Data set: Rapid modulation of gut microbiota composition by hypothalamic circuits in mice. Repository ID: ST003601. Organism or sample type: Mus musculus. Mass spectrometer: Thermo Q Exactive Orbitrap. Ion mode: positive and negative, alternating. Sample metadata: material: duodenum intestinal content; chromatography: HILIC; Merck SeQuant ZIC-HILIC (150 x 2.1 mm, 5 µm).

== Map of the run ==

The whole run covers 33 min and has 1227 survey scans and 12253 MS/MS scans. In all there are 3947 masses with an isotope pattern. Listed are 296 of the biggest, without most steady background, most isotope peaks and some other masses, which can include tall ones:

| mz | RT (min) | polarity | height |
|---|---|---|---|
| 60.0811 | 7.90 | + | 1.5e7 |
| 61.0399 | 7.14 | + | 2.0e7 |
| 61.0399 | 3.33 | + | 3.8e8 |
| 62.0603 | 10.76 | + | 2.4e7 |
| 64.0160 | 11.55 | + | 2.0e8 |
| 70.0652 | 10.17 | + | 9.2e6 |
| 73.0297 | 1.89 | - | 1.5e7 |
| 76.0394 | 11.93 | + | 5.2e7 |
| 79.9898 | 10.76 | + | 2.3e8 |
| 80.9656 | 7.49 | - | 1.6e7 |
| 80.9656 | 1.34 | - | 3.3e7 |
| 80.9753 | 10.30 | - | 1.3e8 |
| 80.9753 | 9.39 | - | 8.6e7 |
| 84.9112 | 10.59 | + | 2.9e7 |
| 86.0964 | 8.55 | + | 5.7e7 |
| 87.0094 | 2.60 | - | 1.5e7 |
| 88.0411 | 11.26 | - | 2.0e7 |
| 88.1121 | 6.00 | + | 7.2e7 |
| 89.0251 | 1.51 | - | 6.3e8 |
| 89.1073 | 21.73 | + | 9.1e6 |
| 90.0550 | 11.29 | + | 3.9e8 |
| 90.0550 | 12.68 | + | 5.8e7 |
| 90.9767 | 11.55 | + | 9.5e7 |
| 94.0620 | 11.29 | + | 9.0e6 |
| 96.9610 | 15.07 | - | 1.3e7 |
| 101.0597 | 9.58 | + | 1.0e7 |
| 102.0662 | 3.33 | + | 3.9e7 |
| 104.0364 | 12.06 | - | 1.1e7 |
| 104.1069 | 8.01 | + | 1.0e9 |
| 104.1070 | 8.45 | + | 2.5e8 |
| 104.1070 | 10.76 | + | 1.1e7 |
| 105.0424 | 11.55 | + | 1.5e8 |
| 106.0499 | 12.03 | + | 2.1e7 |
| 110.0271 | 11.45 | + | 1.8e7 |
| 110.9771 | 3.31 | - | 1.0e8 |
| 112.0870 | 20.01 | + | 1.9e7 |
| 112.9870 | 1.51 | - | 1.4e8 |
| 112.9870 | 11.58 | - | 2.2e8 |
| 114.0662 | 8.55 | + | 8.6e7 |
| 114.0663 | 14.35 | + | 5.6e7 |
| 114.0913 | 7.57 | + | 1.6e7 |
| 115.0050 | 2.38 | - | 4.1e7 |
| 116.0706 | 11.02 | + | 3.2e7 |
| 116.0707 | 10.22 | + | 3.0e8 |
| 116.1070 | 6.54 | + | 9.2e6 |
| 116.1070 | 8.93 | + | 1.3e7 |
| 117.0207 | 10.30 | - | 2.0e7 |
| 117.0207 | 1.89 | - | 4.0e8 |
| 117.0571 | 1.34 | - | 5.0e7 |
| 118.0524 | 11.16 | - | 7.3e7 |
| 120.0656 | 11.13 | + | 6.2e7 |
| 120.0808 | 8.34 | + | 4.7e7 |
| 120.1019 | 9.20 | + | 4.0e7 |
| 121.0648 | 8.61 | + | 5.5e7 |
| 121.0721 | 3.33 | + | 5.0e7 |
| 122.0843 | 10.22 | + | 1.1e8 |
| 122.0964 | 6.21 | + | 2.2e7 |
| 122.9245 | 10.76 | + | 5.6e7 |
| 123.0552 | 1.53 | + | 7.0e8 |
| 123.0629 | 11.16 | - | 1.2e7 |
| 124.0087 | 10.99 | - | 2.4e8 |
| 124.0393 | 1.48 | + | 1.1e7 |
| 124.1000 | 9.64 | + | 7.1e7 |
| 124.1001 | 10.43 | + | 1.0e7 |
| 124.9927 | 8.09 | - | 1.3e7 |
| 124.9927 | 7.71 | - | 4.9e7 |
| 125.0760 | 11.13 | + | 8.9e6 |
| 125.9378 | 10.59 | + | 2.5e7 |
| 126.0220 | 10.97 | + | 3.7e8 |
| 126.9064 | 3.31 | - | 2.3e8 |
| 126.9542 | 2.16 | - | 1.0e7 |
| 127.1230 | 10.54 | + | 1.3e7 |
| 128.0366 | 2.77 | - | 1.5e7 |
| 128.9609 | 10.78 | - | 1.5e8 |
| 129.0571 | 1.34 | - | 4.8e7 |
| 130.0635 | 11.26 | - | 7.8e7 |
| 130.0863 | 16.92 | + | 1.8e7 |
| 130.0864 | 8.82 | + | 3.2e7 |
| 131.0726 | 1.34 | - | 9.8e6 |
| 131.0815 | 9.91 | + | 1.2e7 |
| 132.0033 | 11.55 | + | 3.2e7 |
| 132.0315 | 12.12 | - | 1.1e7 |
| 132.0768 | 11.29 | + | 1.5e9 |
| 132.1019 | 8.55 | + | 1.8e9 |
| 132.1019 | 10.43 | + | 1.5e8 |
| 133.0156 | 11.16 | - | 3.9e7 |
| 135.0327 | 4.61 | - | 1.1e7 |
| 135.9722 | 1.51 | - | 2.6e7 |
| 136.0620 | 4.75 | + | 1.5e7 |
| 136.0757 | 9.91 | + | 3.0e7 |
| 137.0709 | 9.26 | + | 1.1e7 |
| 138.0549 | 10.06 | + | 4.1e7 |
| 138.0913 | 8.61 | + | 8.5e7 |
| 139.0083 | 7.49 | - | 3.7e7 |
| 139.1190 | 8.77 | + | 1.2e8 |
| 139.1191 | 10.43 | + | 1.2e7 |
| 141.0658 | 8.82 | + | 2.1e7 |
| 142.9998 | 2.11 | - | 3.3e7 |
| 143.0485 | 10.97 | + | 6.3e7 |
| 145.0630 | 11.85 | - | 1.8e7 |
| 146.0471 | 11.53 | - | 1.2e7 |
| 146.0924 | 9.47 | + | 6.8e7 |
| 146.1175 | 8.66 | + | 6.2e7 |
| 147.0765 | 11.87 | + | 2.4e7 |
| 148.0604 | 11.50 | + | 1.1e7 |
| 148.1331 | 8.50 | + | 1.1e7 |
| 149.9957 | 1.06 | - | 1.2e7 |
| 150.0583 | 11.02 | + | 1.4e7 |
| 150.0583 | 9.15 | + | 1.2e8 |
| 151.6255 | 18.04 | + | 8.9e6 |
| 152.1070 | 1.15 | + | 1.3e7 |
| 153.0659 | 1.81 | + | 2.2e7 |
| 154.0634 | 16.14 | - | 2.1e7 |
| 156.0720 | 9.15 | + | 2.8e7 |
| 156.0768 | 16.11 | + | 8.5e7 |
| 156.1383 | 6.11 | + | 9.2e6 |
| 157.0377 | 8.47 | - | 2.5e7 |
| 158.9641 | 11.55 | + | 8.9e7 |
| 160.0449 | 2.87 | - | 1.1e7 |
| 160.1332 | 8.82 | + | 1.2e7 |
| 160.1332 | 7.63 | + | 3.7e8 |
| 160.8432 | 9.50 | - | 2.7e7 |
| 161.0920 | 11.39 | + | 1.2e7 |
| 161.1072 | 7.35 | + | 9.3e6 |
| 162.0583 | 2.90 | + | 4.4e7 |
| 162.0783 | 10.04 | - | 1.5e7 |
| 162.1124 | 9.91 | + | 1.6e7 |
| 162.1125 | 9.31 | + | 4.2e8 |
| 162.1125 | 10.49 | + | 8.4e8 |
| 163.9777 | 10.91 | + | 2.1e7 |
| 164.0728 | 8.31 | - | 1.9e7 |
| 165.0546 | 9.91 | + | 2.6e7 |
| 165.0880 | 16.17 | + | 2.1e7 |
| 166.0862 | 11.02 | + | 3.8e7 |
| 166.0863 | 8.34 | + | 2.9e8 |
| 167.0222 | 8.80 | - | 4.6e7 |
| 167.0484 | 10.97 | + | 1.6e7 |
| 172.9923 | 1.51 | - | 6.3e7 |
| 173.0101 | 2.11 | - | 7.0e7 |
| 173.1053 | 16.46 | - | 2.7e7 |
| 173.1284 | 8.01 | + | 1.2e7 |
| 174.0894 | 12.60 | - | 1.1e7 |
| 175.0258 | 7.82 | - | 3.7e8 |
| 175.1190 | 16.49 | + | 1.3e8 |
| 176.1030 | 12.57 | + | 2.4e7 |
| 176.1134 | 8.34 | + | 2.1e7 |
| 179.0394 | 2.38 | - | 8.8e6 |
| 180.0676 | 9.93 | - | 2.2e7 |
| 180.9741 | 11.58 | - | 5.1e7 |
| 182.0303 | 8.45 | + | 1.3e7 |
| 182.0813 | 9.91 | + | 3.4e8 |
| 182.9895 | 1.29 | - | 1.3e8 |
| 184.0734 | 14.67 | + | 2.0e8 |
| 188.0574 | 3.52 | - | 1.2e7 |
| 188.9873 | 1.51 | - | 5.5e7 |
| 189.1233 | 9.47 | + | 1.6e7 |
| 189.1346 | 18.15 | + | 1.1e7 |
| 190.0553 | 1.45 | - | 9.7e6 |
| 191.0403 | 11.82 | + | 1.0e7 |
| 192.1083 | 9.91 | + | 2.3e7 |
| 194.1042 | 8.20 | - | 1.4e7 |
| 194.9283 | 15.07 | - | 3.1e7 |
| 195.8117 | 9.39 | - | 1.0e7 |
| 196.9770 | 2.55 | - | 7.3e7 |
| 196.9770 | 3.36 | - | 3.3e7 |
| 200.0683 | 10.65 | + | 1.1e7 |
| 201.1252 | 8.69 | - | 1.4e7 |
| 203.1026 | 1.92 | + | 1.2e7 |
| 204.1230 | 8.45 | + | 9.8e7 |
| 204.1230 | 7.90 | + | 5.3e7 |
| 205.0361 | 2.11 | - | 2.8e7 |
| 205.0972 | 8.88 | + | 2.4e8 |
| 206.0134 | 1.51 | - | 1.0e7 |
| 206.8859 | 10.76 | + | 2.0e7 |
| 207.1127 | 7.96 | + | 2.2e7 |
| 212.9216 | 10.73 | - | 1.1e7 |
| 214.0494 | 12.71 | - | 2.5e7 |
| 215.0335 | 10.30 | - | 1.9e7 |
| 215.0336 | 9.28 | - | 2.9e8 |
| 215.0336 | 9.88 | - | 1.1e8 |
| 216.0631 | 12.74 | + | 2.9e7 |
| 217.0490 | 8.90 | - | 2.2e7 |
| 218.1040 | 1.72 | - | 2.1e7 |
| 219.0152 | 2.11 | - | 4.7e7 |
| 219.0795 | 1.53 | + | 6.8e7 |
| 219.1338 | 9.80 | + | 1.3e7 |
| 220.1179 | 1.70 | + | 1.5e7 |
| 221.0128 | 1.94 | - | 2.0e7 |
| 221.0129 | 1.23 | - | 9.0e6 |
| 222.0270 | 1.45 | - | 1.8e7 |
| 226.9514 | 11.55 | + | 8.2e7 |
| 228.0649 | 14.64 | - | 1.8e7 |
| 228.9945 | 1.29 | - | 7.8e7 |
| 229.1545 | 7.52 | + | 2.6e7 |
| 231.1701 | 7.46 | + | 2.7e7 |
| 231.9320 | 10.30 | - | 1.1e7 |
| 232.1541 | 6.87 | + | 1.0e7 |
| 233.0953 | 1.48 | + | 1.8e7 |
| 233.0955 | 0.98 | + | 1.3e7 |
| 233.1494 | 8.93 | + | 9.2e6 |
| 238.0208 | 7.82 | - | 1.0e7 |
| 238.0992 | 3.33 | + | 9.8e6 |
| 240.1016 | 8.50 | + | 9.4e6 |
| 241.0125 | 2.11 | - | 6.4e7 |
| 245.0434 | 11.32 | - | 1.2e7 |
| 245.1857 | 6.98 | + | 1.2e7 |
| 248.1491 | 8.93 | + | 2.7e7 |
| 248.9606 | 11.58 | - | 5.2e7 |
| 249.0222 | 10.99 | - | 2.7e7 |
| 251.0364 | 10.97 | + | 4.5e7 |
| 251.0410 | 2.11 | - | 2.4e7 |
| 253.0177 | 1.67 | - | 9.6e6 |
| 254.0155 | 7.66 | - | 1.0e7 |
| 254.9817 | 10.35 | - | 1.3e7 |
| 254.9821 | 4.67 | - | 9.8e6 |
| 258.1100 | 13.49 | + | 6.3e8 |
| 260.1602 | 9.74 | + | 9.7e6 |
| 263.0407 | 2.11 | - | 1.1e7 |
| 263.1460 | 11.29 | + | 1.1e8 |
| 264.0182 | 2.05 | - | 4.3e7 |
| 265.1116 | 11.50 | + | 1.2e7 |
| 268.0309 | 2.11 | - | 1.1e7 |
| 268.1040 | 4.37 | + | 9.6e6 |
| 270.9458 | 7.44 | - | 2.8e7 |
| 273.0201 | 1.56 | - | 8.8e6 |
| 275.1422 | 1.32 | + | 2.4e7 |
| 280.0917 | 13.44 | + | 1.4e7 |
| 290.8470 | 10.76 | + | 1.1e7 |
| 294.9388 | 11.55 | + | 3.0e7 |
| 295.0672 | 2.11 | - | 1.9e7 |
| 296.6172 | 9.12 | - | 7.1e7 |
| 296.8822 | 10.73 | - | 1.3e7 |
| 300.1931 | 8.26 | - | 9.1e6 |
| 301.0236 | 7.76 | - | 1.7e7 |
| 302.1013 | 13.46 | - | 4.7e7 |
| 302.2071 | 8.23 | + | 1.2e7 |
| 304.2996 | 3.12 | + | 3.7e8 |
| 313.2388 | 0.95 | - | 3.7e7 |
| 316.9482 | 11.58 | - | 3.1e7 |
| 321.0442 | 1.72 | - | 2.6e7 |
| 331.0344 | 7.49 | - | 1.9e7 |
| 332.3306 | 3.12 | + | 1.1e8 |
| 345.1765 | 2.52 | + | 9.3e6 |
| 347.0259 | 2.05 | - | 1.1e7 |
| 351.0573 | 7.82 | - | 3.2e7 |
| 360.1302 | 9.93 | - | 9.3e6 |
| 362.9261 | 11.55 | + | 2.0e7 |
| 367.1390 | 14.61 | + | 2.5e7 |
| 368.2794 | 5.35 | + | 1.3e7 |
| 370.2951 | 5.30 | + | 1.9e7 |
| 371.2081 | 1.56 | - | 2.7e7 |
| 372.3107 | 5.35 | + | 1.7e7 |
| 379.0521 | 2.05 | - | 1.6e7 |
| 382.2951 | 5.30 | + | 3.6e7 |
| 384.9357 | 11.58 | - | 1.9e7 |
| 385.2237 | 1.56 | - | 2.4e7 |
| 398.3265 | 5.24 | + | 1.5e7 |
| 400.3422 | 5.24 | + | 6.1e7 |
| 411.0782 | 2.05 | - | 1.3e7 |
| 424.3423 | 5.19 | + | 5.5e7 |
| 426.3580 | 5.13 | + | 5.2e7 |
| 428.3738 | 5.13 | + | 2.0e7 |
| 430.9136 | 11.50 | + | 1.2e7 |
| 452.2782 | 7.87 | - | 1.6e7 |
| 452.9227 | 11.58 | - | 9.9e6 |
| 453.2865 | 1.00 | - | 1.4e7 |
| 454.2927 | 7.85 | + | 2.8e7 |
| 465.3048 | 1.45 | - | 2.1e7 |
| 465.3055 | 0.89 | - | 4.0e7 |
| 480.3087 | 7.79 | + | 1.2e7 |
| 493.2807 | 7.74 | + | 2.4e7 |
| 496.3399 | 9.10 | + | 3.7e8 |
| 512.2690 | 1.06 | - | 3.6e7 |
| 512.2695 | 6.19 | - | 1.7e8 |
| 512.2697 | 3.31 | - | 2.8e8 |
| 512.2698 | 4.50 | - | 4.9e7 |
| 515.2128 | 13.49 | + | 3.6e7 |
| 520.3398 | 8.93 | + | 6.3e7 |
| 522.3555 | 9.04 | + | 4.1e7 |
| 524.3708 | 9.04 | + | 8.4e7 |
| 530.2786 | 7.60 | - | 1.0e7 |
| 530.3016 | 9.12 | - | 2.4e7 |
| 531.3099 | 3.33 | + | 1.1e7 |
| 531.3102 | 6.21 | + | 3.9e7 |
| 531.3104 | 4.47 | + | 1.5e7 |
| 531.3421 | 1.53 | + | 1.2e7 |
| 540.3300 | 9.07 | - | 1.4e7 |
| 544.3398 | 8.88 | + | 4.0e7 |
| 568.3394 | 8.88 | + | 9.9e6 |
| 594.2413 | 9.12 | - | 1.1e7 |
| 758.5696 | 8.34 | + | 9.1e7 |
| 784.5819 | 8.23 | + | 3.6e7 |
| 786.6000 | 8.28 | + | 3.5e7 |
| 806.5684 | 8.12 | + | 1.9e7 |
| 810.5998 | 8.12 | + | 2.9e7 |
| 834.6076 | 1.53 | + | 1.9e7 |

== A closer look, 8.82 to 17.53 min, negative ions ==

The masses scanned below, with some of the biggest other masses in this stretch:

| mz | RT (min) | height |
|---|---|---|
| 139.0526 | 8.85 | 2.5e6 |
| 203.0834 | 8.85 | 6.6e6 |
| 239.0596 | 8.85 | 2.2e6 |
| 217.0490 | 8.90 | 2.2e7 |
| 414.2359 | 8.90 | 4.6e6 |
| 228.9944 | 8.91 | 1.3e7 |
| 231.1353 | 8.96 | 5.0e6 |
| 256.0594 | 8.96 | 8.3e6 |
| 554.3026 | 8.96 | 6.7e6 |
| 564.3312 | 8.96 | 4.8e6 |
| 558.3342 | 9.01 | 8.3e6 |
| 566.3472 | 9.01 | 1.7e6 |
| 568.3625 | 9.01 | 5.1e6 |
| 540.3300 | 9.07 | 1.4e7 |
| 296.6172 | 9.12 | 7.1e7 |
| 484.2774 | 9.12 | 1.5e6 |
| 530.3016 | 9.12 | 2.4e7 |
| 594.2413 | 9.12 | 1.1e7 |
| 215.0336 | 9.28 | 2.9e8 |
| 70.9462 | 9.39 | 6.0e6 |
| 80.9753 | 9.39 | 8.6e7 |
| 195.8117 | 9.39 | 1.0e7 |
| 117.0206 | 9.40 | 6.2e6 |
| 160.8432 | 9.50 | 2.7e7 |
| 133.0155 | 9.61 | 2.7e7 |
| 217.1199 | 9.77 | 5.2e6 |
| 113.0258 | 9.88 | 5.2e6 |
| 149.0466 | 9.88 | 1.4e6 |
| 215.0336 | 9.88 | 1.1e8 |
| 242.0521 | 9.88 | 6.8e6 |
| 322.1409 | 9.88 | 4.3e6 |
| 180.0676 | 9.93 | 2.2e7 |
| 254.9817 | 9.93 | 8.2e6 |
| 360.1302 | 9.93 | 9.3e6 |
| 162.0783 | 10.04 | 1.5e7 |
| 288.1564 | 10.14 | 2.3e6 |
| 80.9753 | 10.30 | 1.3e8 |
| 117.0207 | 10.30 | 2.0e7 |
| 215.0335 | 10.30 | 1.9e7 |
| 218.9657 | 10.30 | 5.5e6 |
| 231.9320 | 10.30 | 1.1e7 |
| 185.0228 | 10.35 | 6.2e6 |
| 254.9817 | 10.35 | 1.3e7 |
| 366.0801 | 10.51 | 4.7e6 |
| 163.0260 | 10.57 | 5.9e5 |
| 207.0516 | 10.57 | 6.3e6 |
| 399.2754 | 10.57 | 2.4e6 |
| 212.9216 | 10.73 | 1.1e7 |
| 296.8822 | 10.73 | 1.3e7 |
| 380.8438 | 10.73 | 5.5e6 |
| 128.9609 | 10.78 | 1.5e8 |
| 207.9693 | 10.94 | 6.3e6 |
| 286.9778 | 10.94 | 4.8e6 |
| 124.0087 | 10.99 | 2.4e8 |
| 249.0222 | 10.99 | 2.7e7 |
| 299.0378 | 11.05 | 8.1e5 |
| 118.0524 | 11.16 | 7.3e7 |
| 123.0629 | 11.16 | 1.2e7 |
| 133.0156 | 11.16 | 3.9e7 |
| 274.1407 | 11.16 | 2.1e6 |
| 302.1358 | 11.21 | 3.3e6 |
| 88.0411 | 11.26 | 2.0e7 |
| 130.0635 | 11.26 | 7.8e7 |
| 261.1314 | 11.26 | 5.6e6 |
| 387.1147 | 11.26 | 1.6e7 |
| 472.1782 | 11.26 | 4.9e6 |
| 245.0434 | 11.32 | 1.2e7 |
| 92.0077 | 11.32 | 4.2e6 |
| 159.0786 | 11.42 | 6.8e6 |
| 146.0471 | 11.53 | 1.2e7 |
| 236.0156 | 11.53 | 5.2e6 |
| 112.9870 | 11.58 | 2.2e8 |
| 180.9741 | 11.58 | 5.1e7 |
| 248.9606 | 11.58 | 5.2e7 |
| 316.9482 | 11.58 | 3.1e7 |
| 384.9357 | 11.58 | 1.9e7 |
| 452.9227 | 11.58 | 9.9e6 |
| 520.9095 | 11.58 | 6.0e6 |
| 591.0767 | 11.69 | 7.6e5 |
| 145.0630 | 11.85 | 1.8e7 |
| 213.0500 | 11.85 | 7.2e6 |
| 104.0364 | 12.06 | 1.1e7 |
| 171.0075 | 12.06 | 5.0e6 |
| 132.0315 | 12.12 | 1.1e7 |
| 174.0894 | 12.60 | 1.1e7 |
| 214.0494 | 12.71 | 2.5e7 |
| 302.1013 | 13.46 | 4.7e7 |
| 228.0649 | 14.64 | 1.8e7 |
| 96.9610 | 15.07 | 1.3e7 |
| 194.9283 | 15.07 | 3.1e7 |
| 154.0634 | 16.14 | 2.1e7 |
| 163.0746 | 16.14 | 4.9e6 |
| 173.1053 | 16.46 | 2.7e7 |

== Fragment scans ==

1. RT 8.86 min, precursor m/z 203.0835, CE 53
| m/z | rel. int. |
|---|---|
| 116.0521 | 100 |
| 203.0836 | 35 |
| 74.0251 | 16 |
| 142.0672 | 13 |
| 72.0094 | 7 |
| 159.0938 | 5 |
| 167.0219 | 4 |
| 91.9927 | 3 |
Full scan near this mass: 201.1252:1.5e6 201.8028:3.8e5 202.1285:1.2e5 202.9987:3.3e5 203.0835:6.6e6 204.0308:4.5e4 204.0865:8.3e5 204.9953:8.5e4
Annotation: Composition C11H11N2O2-; not identified further. Some main peaks are unassigned, so the spectrum may be mixed.

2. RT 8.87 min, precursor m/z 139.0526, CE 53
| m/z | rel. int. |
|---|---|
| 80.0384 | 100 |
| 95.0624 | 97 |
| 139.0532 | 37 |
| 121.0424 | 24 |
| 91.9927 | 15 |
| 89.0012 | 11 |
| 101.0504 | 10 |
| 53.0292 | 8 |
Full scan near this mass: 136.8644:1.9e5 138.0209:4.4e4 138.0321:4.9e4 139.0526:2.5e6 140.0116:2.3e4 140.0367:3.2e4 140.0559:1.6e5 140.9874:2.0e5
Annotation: Losses from the precursor: H2O to 121.0424, CO2 to 95.0624. No formula scored well. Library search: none.

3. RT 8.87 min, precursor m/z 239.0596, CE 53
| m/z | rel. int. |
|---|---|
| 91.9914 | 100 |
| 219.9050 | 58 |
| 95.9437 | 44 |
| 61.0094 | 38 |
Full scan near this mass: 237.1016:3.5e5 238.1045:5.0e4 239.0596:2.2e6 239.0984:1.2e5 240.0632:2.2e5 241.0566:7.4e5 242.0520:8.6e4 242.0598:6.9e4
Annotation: [M+Cl]- of C11H12N2O2, probably Tryptophan, NC(Cc1c[nH]c2ccccc12)C(=O)O. Another ion of the same compound would help confirm this. Estimated probability 0.82.
Peaks:
- m/z 91.9914 C2H3ClNO- (loss of C9H9NO)

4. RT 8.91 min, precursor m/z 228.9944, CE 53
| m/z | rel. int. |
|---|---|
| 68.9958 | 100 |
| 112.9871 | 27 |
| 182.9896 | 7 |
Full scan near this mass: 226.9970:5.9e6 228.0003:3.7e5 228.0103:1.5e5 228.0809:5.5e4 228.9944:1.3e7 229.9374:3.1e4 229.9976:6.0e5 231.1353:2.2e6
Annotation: Ion formula probably C4H3F6O4-. Estimated probability 0.84.
Peaks:
- m/z 68.9958 CF3- (loss of C3H3F3O4)
- m/z 182.9896 C3HF6O2- (loss of CH2O2)

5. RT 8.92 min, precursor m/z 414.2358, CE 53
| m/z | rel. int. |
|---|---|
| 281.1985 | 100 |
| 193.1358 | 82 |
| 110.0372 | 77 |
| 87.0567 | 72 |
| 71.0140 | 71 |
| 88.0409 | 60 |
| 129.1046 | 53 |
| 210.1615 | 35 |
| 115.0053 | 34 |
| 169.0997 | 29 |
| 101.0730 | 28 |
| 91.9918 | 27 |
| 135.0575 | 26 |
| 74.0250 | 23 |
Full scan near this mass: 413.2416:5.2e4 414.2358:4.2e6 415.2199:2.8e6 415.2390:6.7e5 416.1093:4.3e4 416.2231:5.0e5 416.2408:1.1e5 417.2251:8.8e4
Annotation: Likely formula C18H33N5O6 ([M-H]-, ion C18H32N5O6-). Estimated probability 0.89. Class: Polypeptides. This scan alone may not settle the call.
Peaks:
- m/z 71.0140 C3H3O2-
- m/z 74.0250 C2H4NO2-
- m/z 87.0567 C3H7N2O-
- m/z 88.0409 C3H6NO2-
- m/z 101.0730 C4H9N2O-
- m/z 110.0372 C6H6O2-•
- m/z 135.0575 C7H7N2O-
- m/z 193.1358 C11H17N2O-
- m/z 210.1615 C11H20N3O-
- m/z 281.1985 C14H25N4O2- (loss of C4H7NO4)
Candidates for C18H33N5O6 [M-H]-, with the chance of each:
- CCC(C)C(N)C(=O)NCC(=O)NC(C(=O)NC(C)C(=O)NCC(=O)O)C(C)C, p=0.12
- CC(NC(=O)C(N)C(C)C)C(=O)NC(C(=O)NC(C)C(=O)NCC(=O)O)C(C)C, p=0.06
- CC(C)CC(N)C(=O)NCC(=O)NC(C(=O)NC(C)C(=O)NCC(=O)O)C(C)C (in silico), p=0.03
- other, p=0.79

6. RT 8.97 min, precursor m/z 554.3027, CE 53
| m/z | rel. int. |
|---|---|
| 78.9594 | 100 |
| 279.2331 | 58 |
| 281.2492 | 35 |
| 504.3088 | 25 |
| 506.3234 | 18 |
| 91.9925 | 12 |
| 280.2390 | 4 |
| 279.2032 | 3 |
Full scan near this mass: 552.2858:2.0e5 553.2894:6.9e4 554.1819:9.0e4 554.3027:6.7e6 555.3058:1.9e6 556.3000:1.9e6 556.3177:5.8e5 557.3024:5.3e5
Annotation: A weak lead: LPC 18:2, C26H50NO7P, [M+Cl]-. This scan alone may not settle the call. Estimated probability 0.66.
Peaks:
- m/z 279.2331 C18H31O2-
- m/z 281.2492 C18H33O2-
- m/z 504.3088 C25H47NO7P- (loss of CH3Cl)

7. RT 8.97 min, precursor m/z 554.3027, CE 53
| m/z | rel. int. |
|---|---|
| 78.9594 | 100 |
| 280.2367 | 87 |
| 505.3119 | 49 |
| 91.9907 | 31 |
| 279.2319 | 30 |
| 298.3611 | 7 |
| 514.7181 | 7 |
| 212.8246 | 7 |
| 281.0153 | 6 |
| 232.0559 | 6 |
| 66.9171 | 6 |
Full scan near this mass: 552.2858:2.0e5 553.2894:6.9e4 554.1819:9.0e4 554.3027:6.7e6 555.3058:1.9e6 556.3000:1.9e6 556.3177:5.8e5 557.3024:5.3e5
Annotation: Ion formula probably C26H50ClNO7P-. This scan alone may not settle the call.

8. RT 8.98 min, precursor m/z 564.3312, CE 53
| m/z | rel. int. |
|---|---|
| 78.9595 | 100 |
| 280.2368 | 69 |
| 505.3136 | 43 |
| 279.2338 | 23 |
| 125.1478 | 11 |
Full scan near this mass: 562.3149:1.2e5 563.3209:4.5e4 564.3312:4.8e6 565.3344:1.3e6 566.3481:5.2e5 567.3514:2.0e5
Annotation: Comes out with scan 6, and the two masses fit one molecule, C26H50NO7P, as [M+Cl]- there and [M+HCOO]- here. A weak lead: LPC 18:2, C26H50NO7P, [M+HCOO]-.

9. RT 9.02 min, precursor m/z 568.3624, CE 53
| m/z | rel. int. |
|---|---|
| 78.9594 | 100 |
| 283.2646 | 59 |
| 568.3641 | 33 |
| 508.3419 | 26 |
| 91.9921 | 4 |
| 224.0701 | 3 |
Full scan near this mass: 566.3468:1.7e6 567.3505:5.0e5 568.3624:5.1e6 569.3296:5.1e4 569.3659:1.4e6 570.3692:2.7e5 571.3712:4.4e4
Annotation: Fragments are those of a lysophosphatidylcholine. Mass fits LPC 18:0, C26H54NO7P, as [M+HCOO]-. Branching and the place of the chain on the backbone are not determined.
Peaks:
- m/z 78.9594 O3P-
- m/z 283.2646 C18H35O2-
- m/z 508.3419 C25H51NO7P- (loss of C2H4O2)
- m/z 568.3641 C27H55NO9P- (precursor)

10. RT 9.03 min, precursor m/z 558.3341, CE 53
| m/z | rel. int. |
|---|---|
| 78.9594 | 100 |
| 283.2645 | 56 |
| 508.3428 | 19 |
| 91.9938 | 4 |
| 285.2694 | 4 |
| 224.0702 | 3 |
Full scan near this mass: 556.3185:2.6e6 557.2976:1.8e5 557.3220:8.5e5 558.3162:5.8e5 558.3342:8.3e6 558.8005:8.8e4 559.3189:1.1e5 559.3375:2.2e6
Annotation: Elutes with scan 9, and together they fit one molecule, C26H54NO7P, as [M+HCOO]- there and [M+Cl]- here. A weak lead: LPC 18:0, C26H54NO7P, [M+Cl]-. Estimated probability 0.60.
Peaks:
- m/z 283.2645 C18H35O2-

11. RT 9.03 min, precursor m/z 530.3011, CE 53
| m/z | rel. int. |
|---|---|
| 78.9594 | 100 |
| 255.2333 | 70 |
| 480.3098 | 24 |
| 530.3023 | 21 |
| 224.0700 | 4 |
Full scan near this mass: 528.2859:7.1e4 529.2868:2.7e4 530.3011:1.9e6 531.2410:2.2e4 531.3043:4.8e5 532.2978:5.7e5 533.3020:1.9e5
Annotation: Probably LPC 16:0, C24H50NO7P, as [M+Cl]-. Estimated probability 0.81.
Peaks:
- m/z 255.2333 C16H31O2-
- m/z 530.3023 C24H50ClNO7P- (precursor)

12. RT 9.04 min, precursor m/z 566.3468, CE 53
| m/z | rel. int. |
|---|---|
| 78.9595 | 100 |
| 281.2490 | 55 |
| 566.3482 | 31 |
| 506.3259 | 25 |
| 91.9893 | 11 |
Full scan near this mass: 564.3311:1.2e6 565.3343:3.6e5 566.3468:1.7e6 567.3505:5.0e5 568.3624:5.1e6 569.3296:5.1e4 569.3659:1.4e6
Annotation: Lipid: LPC 18:1 (C26H52NO7P, [M+HCOO]-). The chain is known only by its carbons and double bonds.
Peaks:
- m/z 78.9595 O3P-
- m/z 281.2490 C18H33O2-
- m/z 506.3259 C25H49NO7P- (loss of C2H4O2)
- m/z 566.3482 C27H53NO9P- (precursor)

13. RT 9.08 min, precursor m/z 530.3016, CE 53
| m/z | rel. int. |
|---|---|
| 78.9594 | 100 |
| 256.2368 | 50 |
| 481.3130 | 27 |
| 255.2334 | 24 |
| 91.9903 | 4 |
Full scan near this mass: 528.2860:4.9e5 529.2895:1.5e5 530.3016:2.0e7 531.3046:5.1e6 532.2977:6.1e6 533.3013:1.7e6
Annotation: A weak lead: LPC 16:0, C24H50NO7P, [M+Cl]-. Estimated probability 0.68.
Peaks:
- m/z 255.2334 C16H31O2-

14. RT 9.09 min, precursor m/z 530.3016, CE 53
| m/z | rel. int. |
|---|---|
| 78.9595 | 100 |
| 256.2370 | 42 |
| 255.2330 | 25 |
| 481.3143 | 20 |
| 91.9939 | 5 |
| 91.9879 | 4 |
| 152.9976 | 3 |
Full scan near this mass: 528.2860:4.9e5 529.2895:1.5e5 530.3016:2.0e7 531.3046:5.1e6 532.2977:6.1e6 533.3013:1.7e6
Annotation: A weak lead: LPC 16:0, C24H50NO7P, [M+Cl]-. Estimated probability 0.67.
Peaks:
- m/z 255.2330 C16H31O2-

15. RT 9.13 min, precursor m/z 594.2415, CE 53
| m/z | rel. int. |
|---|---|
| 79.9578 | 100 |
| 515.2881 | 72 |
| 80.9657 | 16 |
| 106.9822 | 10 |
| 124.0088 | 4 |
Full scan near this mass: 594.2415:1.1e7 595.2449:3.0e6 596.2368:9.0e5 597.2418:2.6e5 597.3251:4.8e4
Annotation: Likely formula C26H45NO10S2 ([M-H]-, ion C26H44NO10S2-). Estimated probability 0.79. Class: Steroids and steroid derivatives.
Peaks:
- m/z 80.9657 HO3S-
- m/z 515.2881 C26H43O10- (loss of HNS2)
Candidates for C26H45NO10S2 [M-H]-, with the chance of each:
- 3-Sulfocholyltaurine, CC(CCC(=O)NCCS(=O)(=O)O)C1CCC2C3C(O)CC4CC(OS(=O)(=O)O)CCC4(C)C3CC(O)C12C, p=0.08
- CC(CCC(=O)NCCS(=O)(=O)O)C1CCC2C3C(OS(=O)(=O)O)C(O)C4CC(O)CCC4(C)C3CCC12C, p=0.06
- other, p=0.86

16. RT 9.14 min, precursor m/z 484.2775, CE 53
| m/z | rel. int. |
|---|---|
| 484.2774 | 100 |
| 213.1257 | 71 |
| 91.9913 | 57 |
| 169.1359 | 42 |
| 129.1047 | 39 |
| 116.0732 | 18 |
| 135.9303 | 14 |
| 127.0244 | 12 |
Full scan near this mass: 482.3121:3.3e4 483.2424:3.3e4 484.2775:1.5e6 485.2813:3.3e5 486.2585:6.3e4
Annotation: Likely formula C22H39N5O7 ([M-H]-, ion C22H38N5O7-). Estimated probability 0.78.
Peaks:
- m/z 213.1257 C10H17N2O3-
- m/z 484.2774 C22H38N5O7- (precursor)

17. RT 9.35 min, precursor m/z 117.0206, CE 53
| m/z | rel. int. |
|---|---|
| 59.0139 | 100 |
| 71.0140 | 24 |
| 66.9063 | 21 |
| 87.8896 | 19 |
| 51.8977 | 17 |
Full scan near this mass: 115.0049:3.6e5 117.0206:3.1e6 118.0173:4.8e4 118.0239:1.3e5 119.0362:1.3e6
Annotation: Ion formula probably C5HN4-. Another ion of the same compound would help confirm this. Some main peaks are unassigned, so the spectrum may be mixed.

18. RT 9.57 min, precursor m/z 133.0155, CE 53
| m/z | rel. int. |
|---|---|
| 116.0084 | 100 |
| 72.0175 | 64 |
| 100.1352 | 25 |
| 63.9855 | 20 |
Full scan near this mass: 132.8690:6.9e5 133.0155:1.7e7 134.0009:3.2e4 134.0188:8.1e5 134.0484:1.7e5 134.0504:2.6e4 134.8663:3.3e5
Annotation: Ion formula probably C5HN4O-. This scan alone may not settle the call. Some main peaks are unassigned, so the spectrum may be mixed.

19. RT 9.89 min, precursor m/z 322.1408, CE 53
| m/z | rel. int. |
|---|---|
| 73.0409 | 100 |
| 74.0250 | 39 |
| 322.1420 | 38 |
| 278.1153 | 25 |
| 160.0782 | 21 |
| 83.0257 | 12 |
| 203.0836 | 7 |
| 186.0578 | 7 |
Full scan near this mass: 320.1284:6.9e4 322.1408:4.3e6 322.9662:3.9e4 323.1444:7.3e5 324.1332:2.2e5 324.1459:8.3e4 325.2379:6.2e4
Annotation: Likely formula C15H21N3O5 ([M-H]-, ion C15H20N3O5-). Estimated probability 0.98.
Peaks:
- m/z 73.0409 C2H5N2O-
- m/z 74.0250 C2H4NO2-
- m/z 83.0257 C3H3N2O-
- m/z 203.0836 C11H11N2O2- (loss of C4H9NO3)
- m/z 278.1153 C13H16N3O4- (loss of C2H4O)
- m/z 322.1420 C15H20N3O5- (precursor)
Candidates for C15H21N3O5 [M-H]-, with the chance of each:
- Thr-Phe-Gly, CC(O)C(N)C(=O)NC(Cc1ccccc1)C(=O)NCC(=O)O, p=0.17
- Gly-Phe-Thr, CC(O)C(NC(=O)C(Cc1ccccc1)NC(=O)CN)C(=O)O, p=0.14
- other, p=0.69

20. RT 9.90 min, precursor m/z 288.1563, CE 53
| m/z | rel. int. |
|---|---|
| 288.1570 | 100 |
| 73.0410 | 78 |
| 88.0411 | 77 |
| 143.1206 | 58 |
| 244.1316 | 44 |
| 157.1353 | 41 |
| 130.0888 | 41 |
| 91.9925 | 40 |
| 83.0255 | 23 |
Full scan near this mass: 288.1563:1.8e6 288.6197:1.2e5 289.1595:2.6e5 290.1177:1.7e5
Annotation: Likely formula C12H23N3O5 ([M-H]-, ion C12H22N3O5-). Estimated probability 0.94.
Peaks:
- m/z 73.0410 C2H5N2O-
- m/z 83.0255 C3H3N2O-
- m/z 88.0411 C3H6NO2-
- m/z 157.1353 C8H17N2O- (loss of C4H5NO4)
- m/z 288.1570 C12H22N3O5- (precursor)

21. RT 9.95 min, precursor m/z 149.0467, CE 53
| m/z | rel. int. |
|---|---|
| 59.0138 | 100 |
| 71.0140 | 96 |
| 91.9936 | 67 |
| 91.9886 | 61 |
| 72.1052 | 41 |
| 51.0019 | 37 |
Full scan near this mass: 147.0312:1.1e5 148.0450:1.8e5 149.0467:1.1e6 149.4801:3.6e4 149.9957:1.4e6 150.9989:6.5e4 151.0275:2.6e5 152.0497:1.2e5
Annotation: Ion formula probably C5H9O5-. Some main peaks are unassigned, so the spectrum may be mixed.

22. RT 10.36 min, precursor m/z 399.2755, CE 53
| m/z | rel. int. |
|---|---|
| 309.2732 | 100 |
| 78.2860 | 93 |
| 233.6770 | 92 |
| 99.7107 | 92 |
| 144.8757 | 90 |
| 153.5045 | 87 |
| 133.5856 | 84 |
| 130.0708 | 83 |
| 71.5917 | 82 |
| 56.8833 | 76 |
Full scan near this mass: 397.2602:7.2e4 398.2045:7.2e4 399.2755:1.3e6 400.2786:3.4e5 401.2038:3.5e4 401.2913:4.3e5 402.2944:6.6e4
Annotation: Ion formula probably C22H39O6-. Some main peaks are unassigned, so the spectrum may be mixed.

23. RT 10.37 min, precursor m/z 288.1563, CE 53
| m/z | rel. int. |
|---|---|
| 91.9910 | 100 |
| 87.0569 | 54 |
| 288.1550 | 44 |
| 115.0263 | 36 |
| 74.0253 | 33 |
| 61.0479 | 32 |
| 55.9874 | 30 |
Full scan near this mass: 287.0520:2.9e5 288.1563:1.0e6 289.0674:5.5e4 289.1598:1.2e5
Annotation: Likely formula C12H23N3O5 ([M-H]-, ion C12H22N3O5-). Estimated probability 0.94.
Peaks:
- m/z 74.0253 C2H4NO2-
- m/z 87.0569 C3H7N2O-
- m/z 288.1550 C12H22N3O5- (precursor)
Candidates for C12H23N3O5 [M-H]-, with the chance of each:
- Ile-Thr-Gly, CCC(C)C(N)C(=O)NC(C(=O)NCC(=O)O)C(C)O, p=0.11
- other, p=0.89

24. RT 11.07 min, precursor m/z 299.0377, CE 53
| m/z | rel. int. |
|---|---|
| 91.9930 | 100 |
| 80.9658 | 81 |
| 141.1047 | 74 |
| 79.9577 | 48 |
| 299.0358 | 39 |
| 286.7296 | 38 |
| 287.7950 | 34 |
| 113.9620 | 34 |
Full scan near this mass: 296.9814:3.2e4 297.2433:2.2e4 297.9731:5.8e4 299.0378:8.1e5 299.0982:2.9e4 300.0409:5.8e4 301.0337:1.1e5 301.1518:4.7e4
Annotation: Reads as inorganic or metal-containing ion. Estimated probability 0.65.

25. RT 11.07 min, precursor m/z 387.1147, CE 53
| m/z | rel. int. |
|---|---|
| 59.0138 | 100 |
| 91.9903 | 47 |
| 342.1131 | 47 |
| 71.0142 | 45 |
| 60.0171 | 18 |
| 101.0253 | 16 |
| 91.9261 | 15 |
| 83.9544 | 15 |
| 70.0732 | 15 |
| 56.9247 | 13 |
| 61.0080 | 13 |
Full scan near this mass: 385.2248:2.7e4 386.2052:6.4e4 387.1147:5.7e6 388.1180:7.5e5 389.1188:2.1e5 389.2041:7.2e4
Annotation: Composition C13H23O13-; not identified further. Estimated probability 0.98.
Peaks:
- m/z 59.0138 C2H3O2-
- m/z 71.0142 C3H3O2-
- m/z 101.0253 C4H5O3-

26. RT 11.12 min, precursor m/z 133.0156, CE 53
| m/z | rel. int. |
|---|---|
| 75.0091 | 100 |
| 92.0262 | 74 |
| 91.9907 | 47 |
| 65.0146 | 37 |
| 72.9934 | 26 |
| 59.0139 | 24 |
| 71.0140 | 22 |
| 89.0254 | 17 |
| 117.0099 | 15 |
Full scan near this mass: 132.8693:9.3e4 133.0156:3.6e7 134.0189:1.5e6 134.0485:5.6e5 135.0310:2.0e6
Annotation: Composition C4H5O5-; not identified further. Estimated probability 0.90.
Peaks:
- m/z 59.0139 C2H3O2- (loss of C2H2O3)
- m/z 71.0140 C3H3O2- (loss of CH2O3)
- m/z 72.9934 C2HO3- (loss of C2H4O2)
- m/z 75.0091 C2H3O3- (loss of C2H2O2)
- m/z 89.0254 C3H5O3- (loss of CO2)

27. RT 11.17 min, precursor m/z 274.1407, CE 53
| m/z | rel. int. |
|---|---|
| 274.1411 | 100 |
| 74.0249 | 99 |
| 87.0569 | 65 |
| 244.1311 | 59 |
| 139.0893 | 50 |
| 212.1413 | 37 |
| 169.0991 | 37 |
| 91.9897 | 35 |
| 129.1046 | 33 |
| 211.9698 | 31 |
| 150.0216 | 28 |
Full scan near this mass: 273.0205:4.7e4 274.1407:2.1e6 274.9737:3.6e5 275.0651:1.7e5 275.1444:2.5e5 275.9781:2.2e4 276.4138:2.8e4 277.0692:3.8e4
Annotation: Likely formula C11H21N3O5 ([M-H]-, ion C11H20N3O5-). Estimated probability 0.94.
Peaks:
- m/z 74.0249 C2H4NO2-
- m/z 87.0569 C3H7N2O- (loss of C8H13NO4)
- m/z 169.0991 C8H13N2O2- (loss of C3H7NO3)
- m/z 212.1413 C10H18N3O2- (loss of CH2O3)
- m/z 244.1311 C10H18N3O4- (loss of CH2O)
- m/z 274.1411 C11H20N3O5- (precursor)
Candidates for C11H21N3O5 [M-H]-, with the chance of each:
- Ile-Gly-Ser, CCC(C)C(N)C(=O)NCC(=O)NC(CO)C(=O)O, p=0.17
- Leu-Gly-Ser, CC(C)CC(N)C(=O)NCC(=O)NC(CO)C(=O)O, p=0.10
- Ile-Ser-Gly, CCC(C)C(N)C(=O)NC(CO)C(=O)NCC(=O)O, p=0.07
- other, p=0.66

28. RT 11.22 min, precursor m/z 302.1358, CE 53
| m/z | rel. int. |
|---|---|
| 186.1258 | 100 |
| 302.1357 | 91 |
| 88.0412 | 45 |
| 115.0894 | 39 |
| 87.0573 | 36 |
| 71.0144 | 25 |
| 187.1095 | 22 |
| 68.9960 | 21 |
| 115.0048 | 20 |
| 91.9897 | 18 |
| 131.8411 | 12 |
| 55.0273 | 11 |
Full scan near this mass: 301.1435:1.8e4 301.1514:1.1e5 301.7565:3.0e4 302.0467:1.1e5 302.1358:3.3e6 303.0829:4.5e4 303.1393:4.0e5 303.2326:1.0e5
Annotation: Composition C12H20N3O6-; not identified further. Estimated probability 0.95.
Peaks:
- m/z 71.0144 C3H3O2-
- m/z 87.0573 C3H7N2O-
- m/z 88.0412 C3H6NO2-
- m/z 115.0048 C4H3O4- (loss of C8H17N3O2)
- m/z 186.1258 C8H16N3O2- (loss of C4H4O4)
- m/z 187.1095 C8H15N2O3- (loss of C4H5NO3)
- m/z 302.1357 C12H20N3O6- (precursor)

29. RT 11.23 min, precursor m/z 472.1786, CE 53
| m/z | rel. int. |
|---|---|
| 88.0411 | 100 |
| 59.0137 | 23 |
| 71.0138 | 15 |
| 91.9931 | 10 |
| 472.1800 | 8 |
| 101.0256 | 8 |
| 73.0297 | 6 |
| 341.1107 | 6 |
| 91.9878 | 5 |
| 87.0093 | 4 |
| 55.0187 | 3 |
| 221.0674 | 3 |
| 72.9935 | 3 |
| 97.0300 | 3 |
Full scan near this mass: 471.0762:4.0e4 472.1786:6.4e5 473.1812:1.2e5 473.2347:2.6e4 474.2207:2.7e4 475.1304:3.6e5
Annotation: Fragments with one fitting formula: 73.0297 C3H5O2-, 71.0138 C3H3O2-, 59.0137 C2H3O2-. No formula scored well. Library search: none.

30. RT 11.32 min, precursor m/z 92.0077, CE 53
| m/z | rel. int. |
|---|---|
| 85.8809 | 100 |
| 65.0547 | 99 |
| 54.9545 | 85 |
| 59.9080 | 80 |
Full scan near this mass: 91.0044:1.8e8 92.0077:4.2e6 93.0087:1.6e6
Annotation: Reads as inorganic or metal-containing ion. Estimated probability 0.65.

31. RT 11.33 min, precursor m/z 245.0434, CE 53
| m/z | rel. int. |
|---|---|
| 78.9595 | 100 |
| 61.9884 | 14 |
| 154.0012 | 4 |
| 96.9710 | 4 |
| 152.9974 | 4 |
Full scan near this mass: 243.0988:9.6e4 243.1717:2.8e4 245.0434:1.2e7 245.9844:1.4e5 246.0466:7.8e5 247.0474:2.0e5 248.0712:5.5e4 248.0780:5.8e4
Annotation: Composition C6H14O8P-; not identified further. Estimated probability 1.00.
Peaks:
- m/z 78.9595 O3P- (loss of C6H14O5)

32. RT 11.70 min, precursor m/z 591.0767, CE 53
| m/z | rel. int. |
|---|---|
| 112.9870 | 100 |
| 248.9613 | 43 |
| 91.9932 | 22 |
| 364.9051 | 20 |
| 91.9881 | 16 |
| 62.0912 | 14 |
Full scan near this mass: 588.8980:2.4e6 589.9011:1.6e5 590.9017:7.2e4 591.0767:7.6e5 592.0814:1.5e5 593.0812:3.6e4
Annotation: Reads as inorganic or metal-containing ion. Estimated probability 0.80.

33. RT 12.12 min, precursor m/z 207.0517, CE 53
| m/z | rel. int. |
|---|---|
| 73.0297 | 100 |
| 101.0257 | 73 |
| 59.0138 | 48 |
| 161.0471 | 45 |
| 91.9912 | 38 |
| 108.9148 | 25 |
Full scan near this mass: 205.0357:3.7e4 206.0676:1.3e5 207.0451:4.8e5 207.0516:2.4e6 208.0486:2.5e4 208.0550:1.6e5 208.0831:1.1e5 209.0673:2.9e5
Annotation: Composition C7H11O7-; not identified further. Estimated probability 0.91.
Peaks:
- m/z 59.0138 C2H3O2- (loss of C5H8O5)
- m/z 73.0297 C3H5O2- (loss of C4H6O5)

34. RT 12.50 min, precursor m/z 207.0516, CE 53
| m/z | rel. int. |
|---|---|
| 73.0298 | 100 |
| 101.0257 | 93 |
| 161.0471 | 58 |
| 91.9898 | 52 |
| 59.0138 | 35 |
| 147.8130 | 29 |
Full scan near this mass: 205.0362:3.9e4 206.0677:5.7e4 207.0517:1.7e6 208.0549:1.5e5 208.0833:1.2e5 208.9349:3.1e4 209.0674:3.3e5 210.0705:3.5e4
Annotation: Composition C7H11O7-; not identified further. Estimated probability 0.91.
Peaks:
- m/z 59.0138 C2H3O2- (loss of C5H8O5)
- m/z 73.0298 C3H5O2- (loss of C4H6O5)

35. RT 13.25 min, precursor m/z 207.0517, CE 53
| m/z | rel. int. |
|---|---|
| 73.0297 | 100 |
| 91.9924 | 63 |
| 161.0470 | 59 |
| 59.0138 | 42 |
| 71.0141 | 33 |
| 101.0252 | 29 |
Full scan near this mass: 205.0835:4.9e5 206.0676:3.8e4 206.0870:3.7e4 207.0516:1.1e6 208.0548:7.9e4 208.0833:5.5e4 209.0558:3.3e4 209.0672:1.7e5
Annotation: Composition C7H11O7-; not identified further. Estimated probability 0.91.
Peaks:
- m/z 59.0138 C2H3O2- (loss of C5H8O5)
- m/z 71.0141 C3H3O2- (loss of C4H8O5)
- m/z 73.0297 C3H5O2- (loss of C4H6O5)
- m/z 101.0252 C4H5O3- (loss of C3H6O4)

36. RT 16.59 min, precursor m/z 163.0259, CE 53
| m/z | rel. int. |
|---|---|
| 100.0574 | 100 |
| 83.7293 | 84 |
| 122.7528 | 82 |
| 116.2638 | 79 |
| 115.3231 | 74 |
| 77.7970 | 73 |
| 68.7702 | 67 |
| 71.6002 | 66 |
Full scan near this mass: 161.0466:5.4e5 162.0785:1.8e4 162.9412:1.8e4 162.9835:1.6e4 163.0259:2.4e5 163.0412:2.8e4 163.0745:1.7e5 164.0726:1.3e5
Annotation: Ion formula probably C6H3N4O2-. This scan alone may not settle the call. Some main peaks are unassigned, so the spectrum may be mixed.

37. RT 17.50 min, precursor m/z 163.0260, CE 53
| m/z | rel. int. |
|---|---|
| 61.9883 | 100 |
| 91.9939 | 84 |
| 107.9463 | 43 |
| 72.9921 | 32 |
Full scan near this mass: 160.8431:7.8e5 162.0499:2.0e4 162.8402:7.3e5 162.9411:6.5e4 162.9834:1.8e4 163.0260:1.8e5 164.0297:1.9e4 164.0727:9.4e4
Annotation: Ion formula probably C6H3N4O2-. Some main peaks are unassigned, so the spectrum may be mixed. The spectrum may be mixed.

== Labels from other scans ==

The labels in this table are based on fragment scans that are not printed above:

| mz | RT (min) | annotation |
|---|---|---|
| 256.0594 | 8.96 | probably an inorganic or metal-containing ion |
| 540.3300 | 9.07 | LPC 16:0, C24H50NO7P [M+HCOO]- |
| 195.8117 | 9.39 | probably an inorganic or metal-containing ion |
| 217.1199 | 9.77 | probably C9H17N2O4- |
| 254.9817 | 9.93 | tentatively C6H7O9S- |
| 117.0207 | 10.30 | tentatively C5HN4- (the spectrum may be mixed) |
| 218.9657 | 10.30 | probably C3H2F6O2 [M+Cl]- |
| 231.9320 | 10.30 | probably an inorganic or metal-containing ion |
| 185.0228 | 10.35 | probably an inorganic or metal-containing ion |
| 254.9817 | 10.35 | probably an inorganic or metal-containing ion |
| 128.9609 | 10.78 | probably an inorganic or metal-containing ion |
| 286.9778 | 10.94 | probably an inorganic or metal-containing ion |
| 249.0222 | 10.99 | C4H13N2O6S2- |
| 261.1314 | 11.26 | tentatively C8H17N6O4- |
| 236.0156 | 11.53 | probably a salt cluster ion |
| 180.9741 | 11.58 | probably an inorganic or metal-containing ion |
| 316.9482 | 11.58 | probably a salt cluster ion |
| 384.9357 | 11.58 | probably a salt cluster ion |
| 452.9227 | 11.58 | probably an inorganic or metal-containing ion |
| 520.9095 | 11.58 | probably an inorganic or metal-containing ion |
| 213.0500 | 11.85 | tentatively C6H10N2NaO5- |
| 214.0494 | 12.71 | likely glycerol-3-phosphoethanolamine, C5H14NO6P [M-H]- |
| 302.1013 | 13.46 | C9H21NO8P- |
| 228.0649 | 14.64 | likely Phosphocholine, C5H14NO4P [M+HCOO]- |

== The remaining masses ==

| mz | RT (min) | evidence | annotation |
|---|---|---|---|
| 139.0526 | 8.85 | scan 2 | unlabelled |
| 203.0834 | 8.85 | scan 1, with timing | probably [M-H]- of the molecule that gives 239.0596 (likely Tryptophan) |
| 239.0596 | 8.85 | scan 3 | likely Tryptophan, C11H12N2O2 [M+Cl]- |
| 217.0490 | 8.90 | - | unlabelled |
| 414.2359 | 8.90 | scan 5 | probably C18H33N5O6 [M-H]- |
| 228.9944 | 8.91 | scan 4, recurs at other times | tentatively C4H3F6O4- (perhaps background, or a peak's tail) |
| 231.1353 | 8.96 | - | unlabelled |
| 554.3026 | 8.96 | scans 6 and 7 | tentatively LPC 18:2, C26H50NO7P [M+Cl]- |
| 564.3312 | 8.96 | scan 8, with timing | probably [M+HCOO]- of the molecule that gives 554.3026 (tentatively LPC 18:2) |
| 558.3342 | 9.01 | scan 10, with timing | probably [M+Cl]- of the molecule that gives 568.3625 (LPC 18:0) |
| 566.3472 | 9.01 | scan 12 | LPC 18:1, C26H52NO7P [M+HCOO]- |
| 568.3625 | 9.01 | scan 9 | LPC 18:0, C26H54NO7P [M+HCOO]- |
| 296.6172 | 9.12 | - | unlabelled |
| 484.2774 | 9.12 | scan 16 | probably C22H39N5O7 [M-H]- |
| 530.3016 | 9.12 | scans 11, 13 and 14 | likely LPC 16:0, C24H50NO7P [M+Cl]- |
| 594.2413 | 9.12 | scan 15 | probably C26H45NO10S2 [M-H]- |
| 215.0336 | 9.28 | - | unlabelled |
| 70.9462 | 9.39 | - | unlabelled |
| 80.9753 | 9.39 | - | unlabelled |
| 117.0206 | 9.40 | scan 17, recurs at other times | tentatively C5HN4- (the spectrum may be mixed) (perhaps background, or a peak's tail) |
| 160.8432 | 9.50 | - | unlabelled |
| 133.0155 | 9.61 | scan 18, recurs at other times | tentatively C5HN4O- (the spectrum may be mixed) (perhaps background, or a peak's tail) |
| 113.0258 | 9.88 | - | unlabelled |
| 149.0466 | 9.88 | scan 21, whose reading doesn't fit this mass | unlabelled |
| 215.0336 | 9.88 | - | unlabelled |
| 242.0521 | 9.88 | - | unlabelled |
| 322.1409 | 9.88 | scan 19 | probably C15H21N3O5 [M-H]- |
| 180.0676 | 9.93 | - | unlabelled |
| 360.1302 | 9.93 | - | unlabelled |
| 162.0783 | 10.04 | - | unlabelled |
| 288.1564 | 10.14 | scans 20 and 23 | probably C12H23N3O5 [M-H]- |
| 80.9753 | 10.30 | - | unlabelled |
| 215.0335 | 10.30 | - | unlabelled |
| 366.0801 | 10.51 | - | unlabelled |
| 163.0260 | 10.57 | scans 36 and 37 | tentatively C6H3N4O2- (the spectrum may be mixed) |
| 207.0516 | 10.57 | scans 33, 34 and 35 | C7H11O7- |
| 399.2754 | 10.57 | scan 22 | tentatively C22H39O6- (the spectrum may be mixed) |
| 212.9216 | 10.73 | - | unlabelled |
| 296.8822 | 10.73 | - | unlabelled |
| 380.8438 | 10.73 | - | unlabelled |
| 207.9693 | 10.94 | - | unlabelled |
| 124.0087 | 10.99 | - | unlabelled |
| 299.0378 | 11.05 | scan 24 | probably an inorganic or metal-containing ion |
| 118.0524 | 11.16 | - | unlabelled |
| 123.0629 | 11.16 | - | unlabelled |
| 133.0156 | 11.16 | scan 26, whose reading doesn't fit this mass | unlabelled |
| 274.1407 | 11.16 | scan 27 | probably C11H21N3O5 [M-H]- |
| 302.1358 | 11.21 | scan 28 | C12H20N3O6- |
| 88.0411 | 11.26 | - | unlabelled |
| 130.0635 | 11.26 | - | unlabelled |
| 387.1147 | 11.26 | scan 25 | C13H23O13- |
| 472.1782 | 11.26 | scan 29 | unlabelled |
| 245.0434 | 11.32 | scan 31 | C6H14O8P- |
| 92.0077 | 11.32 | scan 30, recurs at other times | probably an inorganic or metal-containing ion (perhaps background, or a peak's tail) |
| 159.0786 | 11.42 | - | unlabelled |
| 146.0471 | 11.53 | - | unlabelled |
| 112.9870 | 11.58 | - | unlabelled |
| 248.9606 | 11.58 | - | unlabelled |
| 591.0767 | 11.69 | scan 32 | probably an inorganic or metal-containing ion |
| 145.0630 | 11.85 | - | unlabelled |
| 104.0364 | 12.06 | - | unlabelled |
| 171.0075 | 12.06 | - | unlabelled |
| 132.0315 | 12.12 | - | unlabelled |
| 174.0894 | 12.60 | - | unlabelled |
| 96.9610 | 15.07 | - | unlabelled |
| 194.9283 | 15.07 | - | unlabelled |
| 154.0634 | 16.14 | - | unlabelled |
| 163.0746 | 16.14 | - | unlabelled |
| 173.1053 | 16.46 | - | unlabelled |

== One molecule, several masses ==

- At 8.85 min, 2 masses probably come from one molecule, likely Tryptophan (C11H12N2O2): 239.0596 [M+Cl]- and 203.0834 [M-H]-.
- At 8.96 min, 2 masses probably come from one molecule, tentatively LPC 18:2 (C26H50NO7P): 554.3026 [M+Cl]- and 564.3312 [M+HCOO]-.
- At 9.01 min, 2 masses probably come from one molecule, LPC 18:0 (C26H54NO7P): 568.3625 [M+HCOO]- and 558.3342 [M+Cl]-.